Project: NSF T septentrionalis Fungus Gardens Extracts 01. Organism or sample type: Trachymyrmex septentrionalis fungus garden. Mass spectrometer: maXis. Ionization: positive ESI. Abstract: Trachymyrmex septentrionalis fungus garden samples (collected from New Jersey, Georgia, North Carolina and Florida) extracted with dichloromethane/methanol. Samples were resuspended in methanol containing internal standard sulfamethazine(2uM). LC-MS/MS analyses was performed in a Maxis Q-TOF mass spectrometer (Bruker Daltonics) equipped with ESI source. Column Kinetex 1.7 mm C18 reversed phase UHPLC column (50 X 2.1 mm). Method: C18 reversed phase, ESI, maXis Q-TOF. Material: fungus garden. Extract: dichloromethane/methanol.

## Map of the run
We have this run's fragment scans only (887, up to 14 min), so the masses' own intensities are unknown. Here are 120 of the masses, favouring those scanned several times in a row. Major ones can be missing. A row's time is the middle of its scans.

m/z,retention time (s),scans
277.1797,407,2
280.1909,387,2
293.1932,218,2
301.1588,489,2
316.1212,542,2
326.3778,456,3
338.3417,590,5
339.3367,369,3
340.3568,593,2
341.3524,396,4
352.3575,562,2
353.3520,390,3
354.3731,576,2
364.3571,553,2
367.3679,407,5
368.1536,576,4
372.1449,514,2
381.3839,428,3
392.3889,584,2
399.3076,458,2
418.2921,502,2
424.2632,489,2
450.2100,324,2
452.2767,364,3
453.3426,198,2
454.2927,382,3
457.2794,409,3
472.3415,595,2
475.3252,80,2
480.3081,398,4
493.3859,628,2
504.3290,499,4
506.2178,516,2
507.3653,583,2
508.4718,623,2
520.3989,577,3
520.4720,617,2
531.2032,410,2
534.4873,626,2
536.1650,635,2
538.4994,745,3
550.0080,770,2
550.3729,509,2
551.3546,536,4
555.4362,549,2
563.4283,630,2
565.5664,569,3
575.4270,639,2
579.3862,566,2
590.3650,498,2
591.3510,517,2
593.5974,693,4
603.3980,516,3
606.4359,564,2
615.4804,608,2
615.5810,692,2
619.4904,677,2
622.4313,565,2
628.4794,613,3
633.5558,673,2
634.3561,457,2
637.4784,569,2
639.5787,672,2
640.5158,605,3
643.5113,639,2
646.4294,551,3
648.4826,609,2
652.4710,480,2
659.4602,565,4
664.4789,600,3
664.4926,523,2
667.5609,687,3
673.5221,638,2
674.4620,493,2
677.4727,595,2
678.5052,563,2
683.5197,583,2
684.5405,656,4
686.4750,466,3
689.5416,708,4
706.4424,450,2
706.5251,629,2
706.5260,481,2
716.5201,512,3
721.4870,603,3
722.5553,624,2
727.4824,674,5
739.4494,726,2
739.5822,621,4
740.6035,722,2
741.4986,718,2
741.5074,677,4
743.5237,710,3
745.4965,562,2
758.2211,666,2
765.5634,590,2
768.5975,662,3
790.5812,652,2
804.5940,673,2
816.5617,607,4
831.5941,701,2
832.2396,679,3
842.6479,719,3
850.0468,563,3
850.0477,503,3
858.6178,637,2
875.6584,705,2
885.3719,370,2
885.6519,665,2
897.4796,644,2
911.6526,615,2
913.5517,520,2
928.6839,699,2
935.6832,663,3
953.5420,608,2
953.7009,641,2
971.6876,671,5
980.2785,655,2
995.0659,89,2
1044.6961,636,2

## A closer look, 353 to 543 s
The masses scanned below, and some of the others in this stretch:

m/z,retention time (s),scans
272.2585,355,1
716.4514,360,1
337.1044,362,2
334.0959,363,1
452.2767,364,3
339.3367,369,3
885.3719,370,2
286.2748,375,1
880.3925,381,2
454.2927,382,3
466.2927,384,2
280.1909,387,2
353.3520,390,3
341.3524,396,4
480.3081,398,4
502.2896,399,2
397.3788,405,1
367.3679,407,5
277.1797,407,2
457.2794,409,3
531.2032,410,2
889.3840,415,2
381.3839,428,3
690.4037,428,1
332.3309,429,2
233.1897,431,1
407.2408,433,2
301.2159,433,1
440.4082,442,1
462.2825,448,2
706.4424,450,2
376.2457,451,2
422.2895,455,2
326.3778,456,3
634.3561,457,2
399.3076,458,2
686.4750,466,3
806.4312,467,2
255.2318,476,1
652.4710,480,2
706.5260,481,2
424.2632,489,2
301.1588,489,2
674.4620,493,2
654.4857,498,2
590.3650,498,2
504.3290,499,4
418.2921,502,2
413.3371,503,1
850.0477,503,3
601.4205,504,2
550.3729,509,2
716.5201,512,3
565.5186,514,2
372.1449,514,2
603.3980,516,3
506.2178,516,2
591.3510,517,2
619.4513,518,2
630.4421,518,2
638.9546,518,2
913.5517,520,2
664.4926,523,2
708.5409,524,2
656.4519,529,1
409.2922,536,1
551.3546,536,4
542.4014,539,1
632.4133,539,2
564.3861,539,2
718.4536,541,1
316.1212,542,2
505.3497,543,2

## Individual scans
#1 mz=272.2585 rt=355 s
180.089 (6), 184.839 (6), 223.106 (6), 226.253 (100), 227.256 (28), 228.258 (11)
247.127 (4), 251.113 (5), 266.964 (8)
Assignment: The ion is C16H34NO2+.
Annotated peaks: 226.253: C15H32N+ (loss of CH2O2)
Possible structures for C16H33NO2 [M+H]+ (probability): 2-(dodecylamino)butanoic acid, CCCCCCCCCCCCNC(CC)C(=O)O 0.11; 2-(undecylamino)pentanoic acid, CCCCCCCCCCCNC(CCC)C(=O)O 0.06; 2-(decylamino)-3-methylpentanoic acid, CCCCCCCCCCNC(C(=O)O)C(C)CC 0.04; not listed 0.79

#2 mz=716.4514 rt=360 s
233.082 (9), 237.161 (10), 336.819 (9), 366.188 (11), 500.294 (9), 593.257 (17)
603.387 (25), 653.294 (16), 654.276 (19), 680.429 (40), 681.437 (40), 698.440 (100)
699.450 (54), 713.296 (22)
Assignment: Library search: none. Ranked ion formulas (unconfirmed): C39H67NNaO7S+ 0.71. If right, neutral C39H67NO7S, [M+Na]+. Under C39H67NNaO7S+: assigned product ions: 698.440 C39H65NNaO6S+, 233.082 C8H18NaO4S+. Losses from the precursor: H2O to 698.440, 2 H2O to 680.429.

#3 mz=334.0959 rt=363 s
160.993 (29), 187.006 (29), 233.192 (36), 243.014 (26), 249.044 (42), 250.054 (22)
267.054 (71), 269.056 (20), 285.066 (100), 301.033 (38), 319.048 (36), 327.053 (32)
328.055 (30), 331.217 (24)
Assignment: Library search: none. Ranked ion formulas (unconfirmed): C13H20NO7S+ 0.11.

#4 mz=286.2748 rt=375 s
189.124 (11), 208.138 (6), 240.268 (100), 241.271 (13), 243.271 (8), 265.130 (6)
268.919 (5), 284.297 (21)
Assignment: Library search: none. Ranked ion formulas (unconfirmed): C17H36NO2+ 0.38.

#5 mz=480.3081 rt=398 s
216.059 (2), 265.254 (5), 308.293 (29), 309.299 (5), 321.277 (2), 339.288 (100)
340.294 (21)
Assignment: lysophosphatidylethanolamine; LPE 18:1; C23H46NO7P; [M+H]+.
Annotated peaks: 265.254: C18H33O+; 308.293: C20H38NO+; 339.288: C21H39O3+

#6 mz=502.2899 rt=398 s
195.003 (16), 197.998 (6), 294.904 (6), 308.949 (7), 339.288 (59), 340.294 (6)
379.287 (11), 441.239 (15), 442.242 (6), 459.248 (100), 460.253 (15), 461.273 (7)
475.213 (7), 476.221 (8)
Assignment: Comes out with scan 5, and together they fit one molecule, C23H46NO7P, as [M+H]+ there and [M+Na]+ here. That would make the ion C23H46NNaO7P+.
Annotated peaks: 195.003: C3H9NaO6P+; 441.239: C21H39NaO6P+ (loss of C2H7NO); 459.248: C21H41NaO7P+ (loss of C2H5N)

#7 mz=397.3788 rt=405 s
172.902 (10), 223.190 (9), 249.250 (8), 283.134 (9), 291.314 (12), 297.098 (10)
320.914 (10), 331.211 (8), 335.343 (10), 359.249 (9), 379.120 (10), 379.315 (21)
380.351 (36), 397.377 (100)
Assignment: Best ion formula, uncertain: C24H49N2O2+.

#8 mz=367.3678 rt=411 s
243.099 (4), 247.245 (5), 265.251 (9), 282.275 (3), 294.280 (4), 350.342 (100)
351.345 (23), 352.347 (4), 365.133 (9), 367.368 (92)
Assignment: C23H47N2O+; most likely C23H46N2O as [M+H]+. No structure assigned.
Annotated peaks: 350.342: C23H44NO+ (loss of NH3); 367.368: C23H47N2O+ precursor

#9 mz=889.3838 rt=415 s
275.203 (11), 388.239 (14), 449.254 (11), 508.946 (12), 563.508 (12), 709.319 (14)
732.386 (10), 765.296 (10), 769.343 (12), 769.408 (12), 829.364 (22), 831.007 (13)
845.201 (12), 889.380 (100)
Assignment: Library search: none. No formula scored well. Losses from the precursor: C2H4O2 to 829.364, C6H12O6 to 709.319.

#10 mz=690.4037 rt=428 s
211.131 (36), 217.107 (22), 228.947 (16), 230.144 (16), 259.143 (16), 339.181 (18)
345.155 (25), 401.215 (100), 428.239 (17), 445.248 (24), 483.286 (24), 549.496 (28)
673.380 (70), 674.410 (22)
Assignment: The ion is C34H60NO13+. A better scan would help confirm this.

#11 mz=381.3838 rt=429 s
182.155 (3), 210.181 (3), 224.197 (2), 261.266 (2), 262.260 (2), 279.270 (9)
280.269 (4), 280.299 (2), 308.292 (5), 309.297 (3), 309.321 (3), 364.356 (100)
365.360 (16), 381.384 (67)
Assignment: C24H49N2O+; most likely C24H48N2O as [M+H]+. No structure assigned. A better scan would help confirm this.
Annotated peaks: 364.356: C24H46NO+ (loss of NH3); 381.384: C24H49N2O+ precursor

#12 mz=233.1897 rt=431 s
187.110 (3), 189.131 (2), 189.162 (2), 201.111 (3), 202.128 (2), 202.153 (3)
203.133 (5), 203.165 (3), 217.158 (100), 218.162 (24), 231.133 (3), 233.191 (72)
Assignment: Best ion formula, uncertain: C16H25O+.
Annotated peaks: 217.158: C15H21O+ (loss of CH4); 233.191: C16H25O+ precursor

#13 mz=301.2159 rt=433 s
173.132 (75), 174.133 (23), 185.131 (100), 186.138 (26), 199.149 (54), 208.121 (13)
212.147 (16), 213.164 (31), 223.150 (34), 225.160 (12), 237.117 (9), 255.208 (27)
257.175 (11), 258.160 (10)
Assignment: The ion is C20H29O2+. A better scan would help confirm this.

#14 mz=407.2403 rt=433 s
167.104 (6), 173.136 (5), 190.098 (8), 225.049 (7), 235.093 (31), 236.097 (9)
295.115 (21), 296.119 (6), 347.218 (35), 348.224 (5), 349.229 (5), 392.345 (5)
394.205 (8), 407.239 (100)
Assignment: Best ion formula, uncertain: C21H36NaO6+.
Annotated peaks: 167.104: C8H16NaO2+; 190.098: C12H14O2+•; 235.093: C11H16NaO4+; 295.115: C13H20NaO6+; 347.218: C19H32NaO4+ (loss of C2H4O2); 407.239: C21H36NaO6+ precursor

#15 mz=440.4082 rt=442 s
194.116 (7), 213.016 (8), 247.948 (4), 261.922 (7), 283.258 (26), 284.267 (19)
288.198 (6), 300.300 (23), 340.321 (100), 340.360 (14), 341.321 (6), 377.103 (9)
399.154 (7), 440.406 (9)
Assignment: C27H54NO3+; most likely C27H53NO3 as [M+H]+. No structure assigned. A better scan would help confirm this.
Annotated peaks: 340.321: C21H42NO2+; 341.321: C25H41+; 440.406: C27H54NO3+ precursor
Possible structures for C27H53NO3 [M+H]+ (probability): CCCCCCCCCCCCCCCC(=O)OCCN1C(C)(C)CC(O)CC1(C)C (in silico) 0.15; not listed 0.85

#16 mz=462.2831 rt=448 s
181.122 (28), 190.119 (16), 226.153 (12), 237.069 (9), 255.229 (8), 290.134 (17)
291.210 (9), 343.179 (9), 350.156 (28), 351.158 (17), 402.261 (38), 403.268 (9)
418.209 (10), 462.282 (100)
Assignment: Best ion formula, uncertain: C24H41NNaO6+. A better scan would help confirm this.
Annotated peaks: 181.122: C11H17O2+; 190.119: C10H17NNaO+; 291.210: C22H27+; 350.156: C16H25NNaO6+; 402.261: C22H37NNaO4+ (loss of C2H4O2); 403.268: C22H38NNaO4+•; 462.282: C24H41NNaO6+ precursor

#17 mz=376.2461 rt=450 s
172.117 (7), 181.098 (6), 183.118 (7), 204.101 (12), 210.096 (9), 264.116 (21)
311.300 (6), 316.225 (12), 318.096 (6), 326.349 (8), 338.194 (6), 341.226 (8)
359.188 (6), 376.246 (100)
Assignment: Best ion formula, uncertain: C20H35NNaO4+. A better scan would help confirm this.

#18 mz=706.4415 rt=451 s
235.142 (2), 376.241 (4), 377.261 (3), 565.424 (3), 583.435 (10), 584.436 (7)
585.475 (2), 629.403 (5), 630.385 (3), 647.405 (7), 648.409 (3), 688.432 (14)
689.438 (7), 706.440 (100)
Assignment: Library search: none. Ranked ion formulas (unconfirmed): C39H65NO8P+ 0.85. If right, neutral C39H64NO8P, [M+H]+. Under C39H65NO8P+: fragments: 688.432 C39H63NO7P+, 647.405 C37H60O7P+, 583.435 C37H59O5+. Losses from the precursor: H2O to 688.432, C2H8NO4P to 565.424.

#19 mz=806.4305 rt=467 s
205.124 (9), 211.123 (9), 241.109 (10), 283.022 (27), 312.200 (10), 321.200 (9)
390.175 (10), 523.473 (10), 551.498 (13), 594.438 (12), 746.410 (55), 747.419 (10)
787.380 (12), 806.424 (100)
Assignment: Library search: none. No formula scored well. Losses from the precursor: C2H4O2 to 746.410.

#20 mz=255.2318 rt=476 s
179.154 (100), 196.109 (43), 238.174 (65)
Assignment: Best ion formula, uncertain: C16H31O2+.

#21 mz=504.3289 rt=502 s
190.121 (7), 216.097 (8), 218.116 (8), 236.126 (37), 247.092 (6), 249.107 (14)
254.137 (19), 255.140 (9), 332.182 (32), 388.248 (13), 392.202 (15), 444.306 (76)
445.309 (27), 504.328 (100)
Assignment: C27H47NNaO6+; most likely C27H47NO6 as [M+Na]+. No structure assigned.
Annotated peaks: 190.121: C10H17NNaO+; 236.126: C11H19NNaO3+; 254.137: C11H21NNaO4+; 332.182: C17H27NNaO4+; 392.202: C19H31NNaO6+; 444.306: C25H43NNaO4+ (loss of C2H4O2); 504.328: C27H47NNaO6+ precursor

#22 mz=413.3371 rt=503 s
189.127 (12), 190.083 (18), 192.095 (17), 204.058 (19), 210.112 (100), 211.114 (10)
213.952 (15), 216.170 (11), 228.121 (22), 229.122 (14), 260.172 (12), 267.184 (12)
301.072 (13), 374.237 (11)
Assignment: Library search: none. Ranked ion formulas (unconfirmed): C23H45N2O4+ 0.09.

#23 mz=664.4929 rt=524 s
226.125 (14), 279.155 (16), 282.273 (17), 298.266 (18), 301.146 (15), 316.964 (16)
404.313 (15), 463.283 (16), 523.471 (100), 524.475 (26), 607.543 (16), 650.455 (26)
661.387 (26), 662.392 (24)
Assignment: PE 30:0, C35H70NO8P, [M+H]+; phosphatidylethanolamine by its class-specific fragments. Sum composition; the individual chains are not resolved.
Annotated peaks: 463.283: C23H44O7P+; 523.471: C33H63O4+

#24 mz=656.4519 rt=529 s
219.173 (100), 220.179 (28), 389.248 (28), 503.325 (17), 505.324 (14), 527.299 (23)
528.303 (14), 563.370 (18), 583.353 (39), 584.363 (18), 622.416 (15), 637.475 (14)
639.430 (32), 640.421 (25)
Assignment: Best ion formula, uncertain: C39H62NO7+.

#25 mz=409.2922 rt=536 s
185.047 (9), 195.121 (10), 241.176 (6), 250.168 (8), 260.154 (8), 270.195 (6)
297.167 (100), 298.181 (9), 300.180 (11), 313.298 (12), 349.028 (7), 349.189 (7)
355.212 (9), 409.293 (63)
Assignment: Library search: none. No formula scored well.

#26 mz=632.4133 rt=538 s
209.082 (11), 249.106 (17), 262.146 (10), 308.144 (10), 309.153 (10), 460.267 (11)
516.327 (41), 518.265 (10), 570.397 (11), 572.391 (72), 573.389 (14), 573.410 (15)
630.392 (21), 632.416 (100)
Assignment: The ion is C34H59NNaO8+. Another ion of the same compound would help confirm this.
Annotated peaks: 309.153: C13H25O8+; 460.267: C24H39NNaO6+; 516.327: C28H47NNaO6+; 572.391: C32H55NNaO6+ (loss of C2H4O2); 573.410: C33H58NaO6+ (loss of CHNO2); 632.416: C34H59NNaO8+ precursor

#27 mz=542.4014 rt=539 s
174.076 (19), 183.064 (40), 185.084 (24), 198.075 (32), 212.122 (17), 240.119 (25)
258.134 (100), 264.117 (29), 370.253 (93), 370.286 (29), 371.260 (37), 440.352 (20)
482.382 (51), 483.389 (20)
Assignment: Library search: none. No formula scored well. Losses from the precursor: C2H4O2 to 482.382.

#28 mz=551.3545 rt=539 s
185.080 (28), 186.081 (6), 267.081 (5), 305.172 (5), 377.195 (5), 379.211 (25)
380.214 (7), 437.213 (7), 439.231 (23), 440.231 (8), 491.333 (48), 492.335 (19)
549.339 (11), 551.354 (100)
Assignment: C29H52NaO8+; most likely C29H52O8 as [M+Na]+. No structure assigned.
Annotated peaks: 185.080: C9H13O4+; 305.172: C16H26NaO4+; 437.213: C21H34NaO8+; 439.231: C21H36NaO8+; 491.333: C27H48NaO6+ (loss of C2H4O2); 551.354: C29H52NaO8+ precursor

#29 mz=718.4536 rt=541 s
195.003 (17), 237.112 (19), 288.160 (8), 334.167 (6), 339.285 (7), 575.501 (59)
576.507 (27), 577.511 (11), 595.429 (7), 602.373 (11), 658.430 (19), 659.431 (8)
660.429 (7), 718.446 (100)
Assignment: Best ion formula, uncertain: C38H65NNaO10+. Another ion of the same compound would help confirm this.

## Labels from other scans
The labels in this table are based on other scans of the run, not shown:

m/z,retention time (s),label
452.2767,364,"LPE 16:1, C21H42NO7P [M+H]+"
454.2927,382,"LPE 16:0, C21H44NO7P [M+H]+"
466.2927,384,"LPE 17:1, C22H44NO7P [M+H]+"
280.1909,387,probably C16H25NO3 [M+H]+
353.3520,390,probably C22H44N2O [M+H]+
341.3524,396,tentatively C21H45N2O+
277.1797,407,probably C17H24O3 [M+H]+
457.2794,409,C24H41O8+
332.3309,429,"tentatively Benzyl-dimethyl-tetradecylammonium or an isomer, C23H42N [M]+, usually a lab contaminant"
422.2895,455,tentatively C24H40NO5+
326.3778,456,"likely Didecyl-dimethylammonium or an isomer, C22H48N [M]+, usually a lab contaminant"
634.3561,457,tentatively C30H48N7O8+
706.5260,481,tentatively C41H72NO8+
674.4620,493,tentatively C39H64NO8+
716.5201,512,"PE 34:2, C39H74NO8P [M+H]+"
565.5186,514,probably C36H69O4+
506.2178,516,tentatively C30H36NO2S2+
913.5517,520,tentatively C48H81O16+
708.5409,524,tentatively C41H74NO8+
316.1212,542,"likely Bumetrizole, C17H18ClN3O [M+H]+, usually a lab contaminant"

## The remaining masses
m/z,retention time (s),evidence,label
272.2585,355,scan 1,C16H34NO2+
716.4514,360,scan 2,unlabelled
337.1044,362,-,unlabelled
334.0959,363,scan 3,unlabelled
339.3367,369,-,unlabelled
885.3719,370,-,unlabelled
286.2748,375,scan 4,unlabelled
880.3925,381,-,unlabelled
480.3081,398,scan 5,"LPE 18:1, C23H46NO7P [M+H]+"
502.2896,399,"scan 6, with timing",probably [M+Na]+ of the molecule that gives 480.3081 (LPE 18:1)
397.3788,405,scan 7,tentatively C24H49N2O2+
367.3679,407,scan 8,probably C23H46N2O [M+H]+
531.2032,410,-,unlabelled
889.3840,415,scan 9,unlabelled
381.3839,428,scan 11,probably C24H48N2O [M+H]+
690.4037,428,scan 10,probably C34H60NO13+
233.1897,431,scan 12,tentatively C16H25O+
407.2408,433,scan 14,tentatively C21H36NaO6+
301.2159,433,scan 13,probably C20H29O2+
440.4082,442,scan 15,probably C27H53NO3 [M+H]+
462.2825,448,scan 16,tentatively C24H41NNaO6+
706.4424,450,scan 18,unlabelled
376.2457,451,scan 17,tentatively C20H35NNaO4+
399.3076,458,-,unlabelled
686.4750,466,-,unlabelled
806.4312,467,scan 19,unlabelled
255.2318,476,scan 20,tentatively C16H31O2+
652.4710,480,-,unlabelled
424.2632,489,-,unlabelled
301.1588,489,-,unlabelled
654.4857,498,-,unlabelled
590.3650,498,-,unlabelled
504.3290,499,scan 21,probably C27H47NO6 [M+Na]+
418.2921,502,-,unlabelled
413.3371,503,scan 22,unlabelled
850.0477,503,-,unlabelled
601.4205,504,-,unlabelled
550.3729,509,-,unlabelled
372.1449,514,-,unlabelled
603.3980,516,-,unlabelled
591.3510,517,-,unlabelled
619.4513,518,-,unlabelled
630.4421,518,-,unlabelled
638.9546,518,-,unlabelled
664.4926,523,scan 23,"PE 30:0, C35H70NO8P [M+H]+"
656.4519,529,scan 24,tentatively C39H62NO7+
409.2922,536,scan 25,unlabelled
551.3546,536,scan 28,probably C29H52O8 [M+Na]+
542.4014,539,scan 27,unlabelled
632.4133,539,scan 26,probably C34H59NNaO8+
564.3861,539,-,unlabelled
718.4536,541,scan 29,tentatively C38H65NNaO10+
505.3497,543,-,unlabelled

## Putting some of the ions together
- At 398 s, 2 masses probably come from one molecule, LPE 18:1 (C23H46NO7P): 480.3081 [M+H]+ and 502.2896 [M+Na]+.